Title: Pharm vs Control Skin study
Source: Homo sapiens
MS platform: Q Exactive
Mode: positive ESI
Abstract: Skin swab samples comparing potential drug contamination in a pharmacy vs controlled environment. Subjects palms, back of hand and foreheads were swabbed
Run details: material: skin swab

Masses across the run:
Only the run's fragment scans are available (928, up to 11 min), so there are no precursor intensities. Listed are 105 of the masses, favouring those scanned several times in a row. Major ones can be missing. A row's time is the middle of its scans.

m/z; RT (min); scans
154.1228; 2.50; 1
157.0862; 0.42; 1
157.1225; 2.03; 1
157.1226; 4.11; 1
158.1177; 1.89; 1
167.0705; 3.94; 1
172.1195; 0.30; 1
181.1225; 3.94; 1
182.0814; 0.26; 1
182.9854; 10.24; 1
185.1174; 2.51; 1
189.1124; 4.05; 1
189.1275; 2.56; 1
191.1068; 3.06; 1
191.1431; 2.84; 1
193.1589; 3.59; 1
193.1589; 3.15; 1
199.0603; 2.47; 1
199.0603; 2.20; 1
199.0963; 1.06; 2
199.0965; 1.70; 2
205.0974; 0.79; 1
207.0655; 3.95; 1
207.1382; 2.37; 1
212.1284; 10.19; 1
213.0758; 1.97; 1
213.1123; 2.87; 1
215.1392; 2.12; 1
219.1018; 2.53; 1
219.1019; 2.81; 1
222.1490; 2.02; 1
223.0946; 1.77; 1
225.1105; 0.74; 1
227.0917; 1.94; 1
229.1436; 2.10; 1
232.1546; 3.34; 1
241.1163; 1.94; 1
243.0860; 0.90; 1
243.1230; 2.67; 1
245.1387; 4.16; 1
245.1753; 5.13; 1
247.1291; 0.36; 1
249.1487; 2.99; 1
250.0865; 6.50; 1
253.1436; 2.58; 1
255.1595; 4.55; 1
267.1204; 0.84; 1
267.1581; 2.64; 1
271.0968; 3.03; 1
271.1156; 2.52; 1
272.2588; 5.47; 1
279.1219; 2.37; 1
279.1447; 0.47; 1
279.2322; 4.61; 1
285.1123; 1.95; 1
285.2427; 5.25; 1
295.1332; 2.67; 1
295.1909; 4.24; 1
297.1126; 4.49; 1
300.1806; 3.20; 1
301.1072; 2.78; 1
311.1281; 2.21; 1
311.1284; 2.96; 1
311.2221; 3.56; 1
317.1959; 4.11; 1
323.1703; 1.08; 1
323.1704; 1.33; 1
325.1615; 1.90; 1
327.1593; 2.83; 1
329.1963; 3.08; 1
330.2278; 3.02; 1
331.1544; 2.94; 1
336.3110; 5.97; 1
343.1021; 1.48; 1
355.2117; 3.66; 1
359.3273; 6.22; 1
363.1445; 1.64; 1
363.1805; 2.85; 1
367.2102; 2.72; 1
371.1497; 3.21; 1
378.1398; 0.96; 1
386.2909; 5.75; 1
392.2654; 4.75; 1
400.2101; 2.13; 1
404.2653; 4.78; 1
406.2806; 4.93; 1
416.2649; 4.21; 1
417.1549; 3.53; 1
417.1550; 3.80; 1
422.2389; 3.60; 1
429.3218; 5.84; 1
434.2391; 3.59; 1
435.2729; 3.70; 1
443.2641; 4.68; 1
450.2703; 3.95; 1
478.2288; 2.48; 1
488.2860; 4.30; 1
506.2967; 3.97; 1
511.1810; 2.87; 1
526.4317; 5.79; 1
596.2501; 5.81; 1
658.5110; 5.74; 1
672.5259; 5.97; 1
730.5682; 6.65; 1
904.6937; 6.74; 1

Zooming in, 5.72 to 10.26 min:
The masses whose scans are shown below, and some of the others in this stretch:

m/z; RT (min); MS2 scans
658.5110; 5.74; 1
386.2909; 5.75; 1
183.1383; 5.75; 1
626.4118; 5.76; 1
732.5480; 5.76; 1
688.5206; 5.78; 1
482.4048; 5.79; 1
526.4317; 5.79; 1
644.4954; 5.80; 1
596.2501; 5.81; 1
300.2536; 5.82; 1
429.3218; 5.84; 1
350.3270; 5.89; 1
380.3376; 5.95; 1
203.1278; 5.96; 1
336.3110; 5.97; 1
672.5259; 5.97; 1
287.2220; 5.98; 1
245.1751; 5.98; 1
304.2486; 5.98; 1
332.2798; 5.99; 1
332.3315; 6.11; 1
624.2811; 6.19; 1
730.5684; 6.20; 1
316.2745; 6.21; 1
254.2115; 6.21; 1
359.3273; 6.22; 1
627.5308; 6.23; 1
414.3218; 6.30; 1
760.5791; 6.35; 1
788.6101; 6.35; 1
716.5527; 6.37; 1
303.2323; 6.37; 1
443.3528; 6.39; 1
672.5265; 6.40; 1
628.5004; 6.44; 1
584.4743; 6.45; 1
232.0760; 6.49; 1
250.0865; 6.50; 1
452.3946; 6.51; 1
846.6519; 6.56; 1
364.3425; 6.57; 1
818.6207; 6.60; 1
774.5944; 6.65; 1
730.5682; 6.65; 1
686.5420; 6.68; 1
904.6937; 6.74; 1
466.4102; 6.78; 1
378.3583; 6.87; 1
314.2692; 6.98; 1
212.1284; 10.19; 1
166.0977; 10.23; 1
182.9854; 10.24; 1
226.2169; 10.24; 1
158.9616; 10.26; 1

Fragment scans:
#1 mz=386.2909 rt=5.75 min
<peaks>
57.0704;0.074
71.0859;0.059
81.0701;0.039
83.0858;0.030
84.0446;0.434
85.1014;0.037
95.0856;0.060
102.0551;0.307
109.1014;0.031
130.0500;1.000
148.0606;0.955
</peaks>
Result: [M+H]+ of C21H39NO5; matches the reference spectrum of CCCCCCCCCCCCCCCC(=O)NC(CCC(=O)O)C(=O)O. Chain isomers are possible.

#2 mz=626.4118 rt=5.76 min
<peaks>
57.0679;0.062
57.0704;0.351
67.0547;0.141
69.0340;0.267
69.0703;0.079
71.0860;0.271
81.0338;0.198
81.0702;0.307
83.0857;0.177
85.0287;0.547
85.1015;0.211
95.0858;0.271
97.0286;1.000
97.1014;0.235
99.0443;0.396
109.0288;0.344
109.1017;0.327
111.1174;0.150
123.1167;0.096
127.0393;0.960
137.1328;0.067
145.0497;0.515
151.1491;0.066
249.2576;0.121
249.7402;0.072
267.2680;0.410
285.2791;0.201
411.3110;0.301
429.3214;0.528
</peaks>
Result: [M+NH4]+ of C30H56O12; a weak lead is CCCCCCCCCCCCCCCCCC(=O)OCC1OC(OC2OC(CO)C(O)C(O)C2O)C(O)C(O)C1O or something close to it.

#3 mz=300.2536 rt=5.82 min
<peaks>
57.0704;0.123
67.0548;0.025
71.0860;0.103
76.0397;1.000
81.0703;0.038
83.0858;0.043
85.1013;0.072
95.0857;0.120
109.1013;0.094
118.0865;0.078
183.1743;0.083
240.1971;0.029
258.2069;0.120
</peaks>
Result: Precursor loses C3H6 to 258.2069. Ion C17H34NO3+, likely [M+H]+ of C17H33NO3; structure open. Class: Carboxylic acids and derivatives.

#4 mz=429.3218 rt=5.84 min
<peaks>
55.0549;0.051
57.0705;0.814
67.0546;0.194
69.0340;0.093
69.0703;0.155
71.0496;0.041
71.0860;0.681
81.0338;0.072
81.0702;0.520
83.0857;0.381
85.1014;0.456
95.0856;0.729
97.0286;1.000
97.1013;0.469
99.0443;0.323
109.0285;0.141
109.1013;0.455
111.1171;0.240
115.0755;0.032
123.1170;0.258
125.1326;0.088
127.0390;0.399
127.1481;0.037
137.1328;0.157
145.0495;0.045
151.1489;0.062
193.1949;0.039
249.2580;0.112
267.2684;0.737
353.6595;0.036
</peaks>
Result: Composition C24H45O6+; not identified further.

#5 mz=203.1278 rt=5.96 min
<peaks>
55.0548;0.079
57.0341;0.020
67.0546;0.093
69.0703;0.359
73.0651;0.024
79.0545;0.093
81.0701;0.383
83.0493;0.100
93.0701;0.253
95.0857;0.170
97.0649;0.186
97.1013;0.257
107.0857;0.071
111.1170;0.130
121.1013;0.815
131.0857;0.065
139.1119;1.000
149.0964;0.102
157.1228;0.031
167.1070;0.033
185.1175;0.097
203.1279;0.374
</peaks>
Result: C10H18O4, seen as [M+H]+. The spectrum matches Sebacic acid, O=C(O)CCCCCCCCC(=O)O (MSI level 2). In shorthand, FA 10:1;O2. Stereochemistry is not determined. Compound class: Lipids and lipid-like molecules / Fatty Acyls.

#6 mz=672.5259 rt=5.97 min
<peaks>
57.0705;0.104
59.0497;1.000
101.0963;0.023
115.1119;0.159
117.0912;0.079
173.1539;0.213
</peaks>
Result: Ion C34H74NO11+, likely [M+NH4]+ of C34H70O11; structure open. Class: Organooxygen compounds.
Chance of each structure for C34H70O11 [M+NH4]+:
  CCCCOC(C)COC(C)COC(C)COC(C)COC(C)COC(C)COC(C)COC(C)COC(C)COC(C)CO: 0.20
  CCCCOCC(C)OCC(C)OCC(C)OCC(C)OCC(C)OCC(C)OCC(C)OCC(C)OCC(C)OCC(C)O (in silico): 0.18
  not listed: 0.62

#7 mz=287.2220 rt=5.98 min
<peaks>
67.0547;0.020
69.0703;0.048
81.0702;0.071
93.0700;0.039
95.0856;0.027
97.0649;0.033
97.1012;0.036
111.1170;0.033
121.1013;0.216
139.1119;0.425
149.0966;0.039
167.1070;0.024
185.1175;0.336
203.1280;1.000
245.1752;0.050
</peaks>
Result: Ion C16H31O4+, likely [M+H]+ of C16H30O4; structure open. Class: Fatty Acyls.

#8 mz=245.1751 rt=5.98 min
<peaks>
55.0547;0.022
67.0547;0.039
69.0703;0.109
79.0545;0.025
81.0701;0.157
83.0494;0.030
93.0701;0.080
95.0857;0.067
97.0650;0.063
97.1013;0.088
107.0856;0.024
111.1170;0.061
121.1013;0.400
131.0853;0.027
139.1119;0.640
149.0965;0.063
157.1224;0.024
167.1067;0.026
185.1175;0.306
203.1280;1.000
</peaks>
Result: Ion C13H25O4+, likely [M+H]+ of C13H24O4; structure open. Class: Fatty Acyls.

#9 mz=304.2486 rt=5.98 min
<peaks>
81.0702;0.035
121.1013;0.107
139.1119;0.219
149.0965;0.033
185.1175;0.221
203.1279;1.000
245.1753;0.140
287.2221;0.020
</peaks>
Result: Comes out with scan 7, and together they fit one molecule, C16H30O4, as [M+H]+ there and [M+NH4]+ here. Precursor loses C3H9N to 245.1753. [M+NH4]+ of C16H30O4, probably Diisopropyl sebacate, CC(C)OC(=O)CCCCCCCCC(=O)OC(C)C. Class: Fatty Acyls.
Chance of each structure for C16H30O4 [M+NH4]+:
  Diisopropyl sebacate, CC(C)OC(=O)CCCCCCCCC(=O)OC(C)C: 0.78
  not listed: 0.22

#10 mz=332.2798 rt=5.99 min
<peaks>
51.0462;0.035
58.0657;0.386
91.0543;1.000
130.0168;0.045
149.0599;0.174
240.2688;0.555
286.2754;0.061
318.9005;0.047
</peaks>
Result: Composition C18H38NO4+; not identified further. Class: Fatty Acyls.

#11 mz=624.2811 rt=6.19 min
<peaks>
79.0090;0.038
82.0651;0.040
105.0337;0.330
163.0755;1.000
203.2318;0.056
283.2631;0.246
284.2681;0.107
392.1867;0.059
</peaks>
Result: Ion C34H42NO10+, likely [M+NH4]+ of C34H38O10; structure open. Class: Benzene and substituted derivatives. This scan alone may not settle the call.

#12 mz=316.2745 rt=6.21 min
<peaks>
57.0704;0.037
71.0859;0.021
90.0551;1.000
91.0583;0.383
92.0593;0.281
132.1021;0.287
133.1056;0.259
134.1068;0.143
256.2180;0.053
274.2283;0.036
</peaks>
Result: Low-mass fragments fit 90.0551 C3H8NO2+.

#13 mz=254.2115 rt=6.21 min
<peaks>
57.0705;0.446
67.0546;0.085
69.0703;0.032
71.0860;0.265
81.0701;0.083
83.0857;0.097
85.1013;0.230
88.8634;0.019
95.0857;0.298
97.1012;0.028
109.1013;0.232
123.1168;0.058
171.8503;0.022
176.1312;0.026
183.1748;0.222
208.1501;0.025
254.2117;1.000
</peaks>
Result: Composition C15H28NO2+; not identified further.

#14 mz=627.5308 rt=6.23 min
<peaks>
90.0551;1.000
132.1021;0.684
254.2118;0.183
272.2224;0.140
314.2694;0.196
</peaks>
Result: Composition C36H71N2O6+; not identified further. Class: Carboxylic acids and derivatives.

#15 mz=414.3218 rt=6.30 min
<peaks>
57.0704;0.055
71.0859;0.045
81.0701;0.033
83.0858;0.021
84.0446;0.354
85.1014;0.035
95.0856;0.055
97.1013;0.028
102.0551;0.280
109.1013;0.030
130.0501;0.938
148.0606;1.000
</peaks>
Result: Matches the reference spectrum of Glu-C18:0. Formula C23H43NO5, ion [M+H]+, structure C(CCCCCCCCCCCCCCC)CC(=O)NC(CCC(=O)O)C(=O)O. Branching and double-bond position are not determined by this spectrum.

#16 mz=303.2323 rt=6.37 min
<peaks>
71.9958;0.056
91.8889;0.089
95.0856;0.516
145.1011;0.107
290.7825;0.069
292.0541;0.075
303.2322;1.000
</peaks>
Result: Composition C20H31O2+; not identified further.
Chance of each structure for C20H30O2 [M+H]+:
  17beta-Hydroxy-17-methyl-5alpha-androst-9(11)-en-3-one, CC12CCC(=O)CC1CCC1C2=CCC2(C)C1CCC2(C)O: 0.12
  Conidiogenone G, CC1C=CC(=O)C2(C)CC(O)C3C4C(C)(C)CCC4(C)CC132: 0.03
  not listed: 0.85

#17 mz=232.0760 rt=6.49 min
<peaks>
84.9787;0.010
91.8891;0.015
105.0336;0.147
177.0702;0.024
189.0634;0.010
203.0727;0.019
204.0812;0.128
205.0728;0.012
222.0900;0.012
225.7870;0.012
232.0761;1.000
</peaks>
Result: Composition C16H10NO+; not identified further. Class: Benzene and substituted derivatives.

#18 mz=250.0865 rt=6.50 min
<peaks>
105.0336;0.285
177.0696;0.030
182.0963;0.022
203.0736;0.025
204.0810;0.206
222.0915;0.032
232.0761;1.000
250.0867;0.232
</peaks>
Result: Composition C16H12NO2+; not identified further.

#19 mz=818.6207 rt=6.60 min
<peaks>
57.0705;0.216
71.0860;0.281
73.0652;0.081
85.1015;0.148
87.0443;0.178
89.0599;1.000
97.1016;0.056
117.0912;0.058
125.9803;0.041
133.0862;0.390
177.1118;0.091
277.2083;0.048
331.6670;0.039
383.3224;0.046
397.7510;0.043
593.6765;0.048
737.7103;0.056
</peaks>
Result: [M+NH4]+ of C41H84O14; a weak lead is CCCCCCCCCCCCCCCOCCOCCOCCOCCOCCOCCOCCOCCOCCOCCOCCOCCOCCO or something close to it. Class: Organooxygen compounds.

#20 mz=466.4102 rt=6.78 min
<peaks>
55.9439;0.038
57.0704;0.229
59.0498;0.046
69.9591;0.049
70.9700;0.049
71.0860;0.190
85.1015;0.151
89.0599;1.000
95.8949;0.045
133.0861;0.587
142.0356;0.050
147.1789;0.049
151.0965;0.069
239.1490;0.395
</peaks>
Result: Ion C25H56NO6+, likely [M+NH4]+ of C25H52O6; structure open. Class: Organooxygen compounds.
Chance of each structure for C25H52O6 [M+NH4]+:
  CCCCCCCCCCCCCCCOCCOCCOCCOCCOCCO: 0.56
  not listed: 0.44

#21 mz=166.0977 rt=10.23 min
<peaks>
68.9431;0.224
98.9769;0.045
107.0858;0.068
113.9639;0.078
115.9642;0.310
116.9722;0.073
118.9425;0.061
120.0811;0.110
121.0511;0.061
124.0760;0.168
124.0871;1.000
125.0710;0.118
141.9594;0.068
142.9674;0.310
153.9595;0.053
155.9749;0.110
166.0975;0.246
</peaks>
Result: Precursor loses C2H2O to 124.0871. Ion C8H12N3O+, likely [M+H]+ of C8H11N3O; structure open. This scan alone may not settle the call.
Chance of each structure for C8H11N3O [M+H]+:
  N-(4,6-dimethylpyrimidin-2-yl)acetamide, CC(=O)Nc1nc(C)cc(C)n1: 0.15
  not listed: 0.85

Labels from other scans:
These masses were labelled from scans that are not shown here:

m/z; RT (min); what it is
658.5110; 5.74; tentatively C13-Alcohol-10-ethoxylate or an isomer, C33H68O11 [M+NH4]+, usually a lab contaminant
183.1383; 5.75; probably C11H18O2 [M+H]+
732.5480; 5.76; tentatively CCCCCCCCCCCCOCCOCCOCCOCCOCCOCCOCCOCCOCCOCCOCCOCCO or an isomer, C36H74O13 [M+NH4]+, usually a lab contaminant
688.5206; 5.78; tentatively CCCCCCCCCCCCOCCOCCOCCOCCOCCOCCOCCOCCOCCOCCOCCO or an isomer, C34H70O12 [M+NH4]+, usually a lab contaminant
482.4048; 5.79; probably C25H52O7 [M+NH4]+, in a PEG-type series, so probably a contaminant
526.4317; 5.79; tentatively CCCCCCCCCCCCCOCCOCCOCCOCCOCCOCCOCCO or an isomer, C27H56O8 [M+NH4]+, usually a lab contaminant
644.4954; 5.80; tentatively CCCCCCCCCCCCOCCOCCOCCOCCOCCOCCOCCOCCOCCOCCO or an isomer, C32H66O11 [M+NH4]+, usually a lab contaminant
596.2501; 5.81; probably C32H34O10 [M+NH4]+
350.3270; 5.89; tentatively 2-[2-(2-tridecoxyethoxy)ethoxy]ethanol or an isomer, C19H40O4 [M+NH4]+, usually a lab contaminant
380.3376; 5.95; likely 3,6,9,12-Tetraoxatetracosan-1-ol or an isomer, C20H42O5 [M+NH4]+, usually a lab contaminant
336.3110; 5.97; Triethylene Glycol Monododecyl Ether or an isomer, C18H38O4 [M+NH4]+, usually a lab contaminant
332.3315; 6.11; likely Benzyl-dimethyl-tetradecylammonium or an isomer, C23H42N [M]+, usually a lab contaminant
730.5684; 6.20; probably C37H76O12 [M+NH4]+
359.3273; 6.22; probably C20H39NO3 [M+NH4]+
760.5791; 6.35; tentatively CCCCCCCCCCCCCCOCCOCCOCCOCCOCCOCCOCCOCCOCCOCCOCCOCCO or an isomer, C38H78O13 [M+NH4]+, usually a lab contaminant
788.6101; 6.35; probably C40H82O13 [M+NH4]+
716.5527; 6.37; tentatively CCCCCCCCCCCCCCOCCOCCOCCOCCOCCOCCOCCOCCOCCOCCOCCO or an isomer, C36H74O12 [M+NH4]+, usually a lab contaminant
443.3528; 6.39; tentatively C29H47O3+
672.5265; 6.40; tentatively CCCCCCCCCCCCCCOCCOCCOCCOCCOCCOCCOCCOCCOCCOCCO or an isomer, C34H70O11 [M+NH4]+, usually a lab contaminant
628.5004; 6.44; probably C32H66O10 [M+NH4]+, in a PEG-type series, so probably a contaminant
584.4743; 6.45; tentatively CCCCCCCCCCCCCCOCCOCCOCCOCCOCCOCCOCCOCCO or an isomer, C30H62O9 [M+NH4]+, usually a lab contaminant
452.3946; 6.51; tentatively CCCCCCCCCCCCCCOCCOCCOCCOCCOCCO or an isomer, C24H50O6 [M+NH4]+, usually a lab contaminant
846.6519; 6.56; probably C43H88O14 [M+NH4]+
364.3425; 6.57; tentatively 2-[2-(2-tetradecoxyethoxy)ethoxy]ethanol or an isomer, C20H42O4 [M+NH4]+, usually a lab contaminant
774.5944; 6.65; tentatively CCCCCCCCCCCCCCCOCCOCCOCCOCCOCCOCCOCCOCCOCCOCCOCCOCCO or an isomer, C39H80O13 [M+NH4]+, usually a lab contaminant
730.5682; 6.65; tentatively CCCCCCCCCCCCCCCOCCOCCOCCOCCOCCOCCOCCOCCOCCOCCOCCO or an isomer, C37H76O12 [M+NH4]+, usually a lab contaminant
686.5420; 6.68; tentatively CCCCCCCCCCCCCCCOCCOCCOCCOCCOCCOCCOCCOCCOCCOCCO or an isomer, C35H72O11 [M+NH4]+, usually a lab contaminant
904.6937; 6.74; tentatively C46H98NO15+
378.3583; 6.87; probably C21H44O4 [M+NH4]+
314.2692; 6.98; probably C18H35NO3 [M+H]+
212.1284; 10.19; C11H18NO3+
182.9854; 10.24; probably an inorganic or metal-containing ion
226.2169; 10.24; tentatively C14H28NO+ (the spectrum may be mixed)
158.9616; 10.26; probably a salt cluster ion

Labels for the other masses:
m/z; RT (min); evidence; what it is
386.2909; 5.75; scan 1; putatively CCCCCCCCCCCCCCCC(=O)NC(CCC(=O)O)C(=O)O or an isomer, C21H39NO5 [M+H]+
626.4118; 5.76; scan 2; tentatively CCCCCCCCCCCCCCCCCC(=O)OCC1OC(OC2OC(CO)C(O)C(O)C2O)C(O)C(O)C1O or an isomer, C30H56O12 [M+NH4]+
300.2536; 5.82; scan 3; probably C17H33NO3 [M+H]+
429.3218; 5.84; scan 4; C24H45O6+
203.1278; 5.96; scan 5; putatively Sebacic acid, C10H18O4 [M+H]+
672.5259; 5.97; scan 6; probably C34H70O11 [M+NH4]+
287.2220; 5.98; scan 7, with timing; probably [M+H]+ of the molecule that gives 304.2486 (likely Diisopropyl sebacate), usually a lab contaminant
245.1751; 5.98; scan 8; probably C13H24O4 [M+H]+
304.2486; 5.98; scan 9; likely Diisopropyl sebacate, C16H30O4 [M+NH4]+, usually a lab contaminant
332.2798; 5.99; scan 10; C18H38NO4+
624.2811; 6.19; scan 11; probably C34H38O10 [M+NH4]+
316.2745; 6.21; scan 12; unknown
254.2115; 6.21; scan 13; C15H28NO2+
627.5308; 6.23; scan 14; C36H71N2O6+
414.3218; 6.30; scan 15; putatively Glu-C18:0 or an isomer, C23H43NO5 [M+H]+
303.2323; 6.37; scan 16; C20H31O2+
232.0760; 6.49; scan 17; C16H10NO+
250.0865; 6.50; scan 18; C16H12NO2+
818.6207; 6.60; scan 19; tentatively CCCCCCCCCCCCCCCOCCOCCOCCOCCOCCOCCOCCOCCOCCOCCOCCOCCOCCO or an isomer, C41H84O14 [M+NH4]+, usually a lab contaminant
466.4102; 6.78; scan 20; probably C25H52O6 [M+NH4]+
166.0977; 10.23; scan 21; probably C8H11N3O [M+H]+

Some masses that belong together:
- At 5.98 min, 2 masses probably come from one molecule, likely Diisopropyl sebacate (C16H30O4), usually a lab contaminant: 304.2486 [M+NH4]+ and 287.2220 [M+H]+.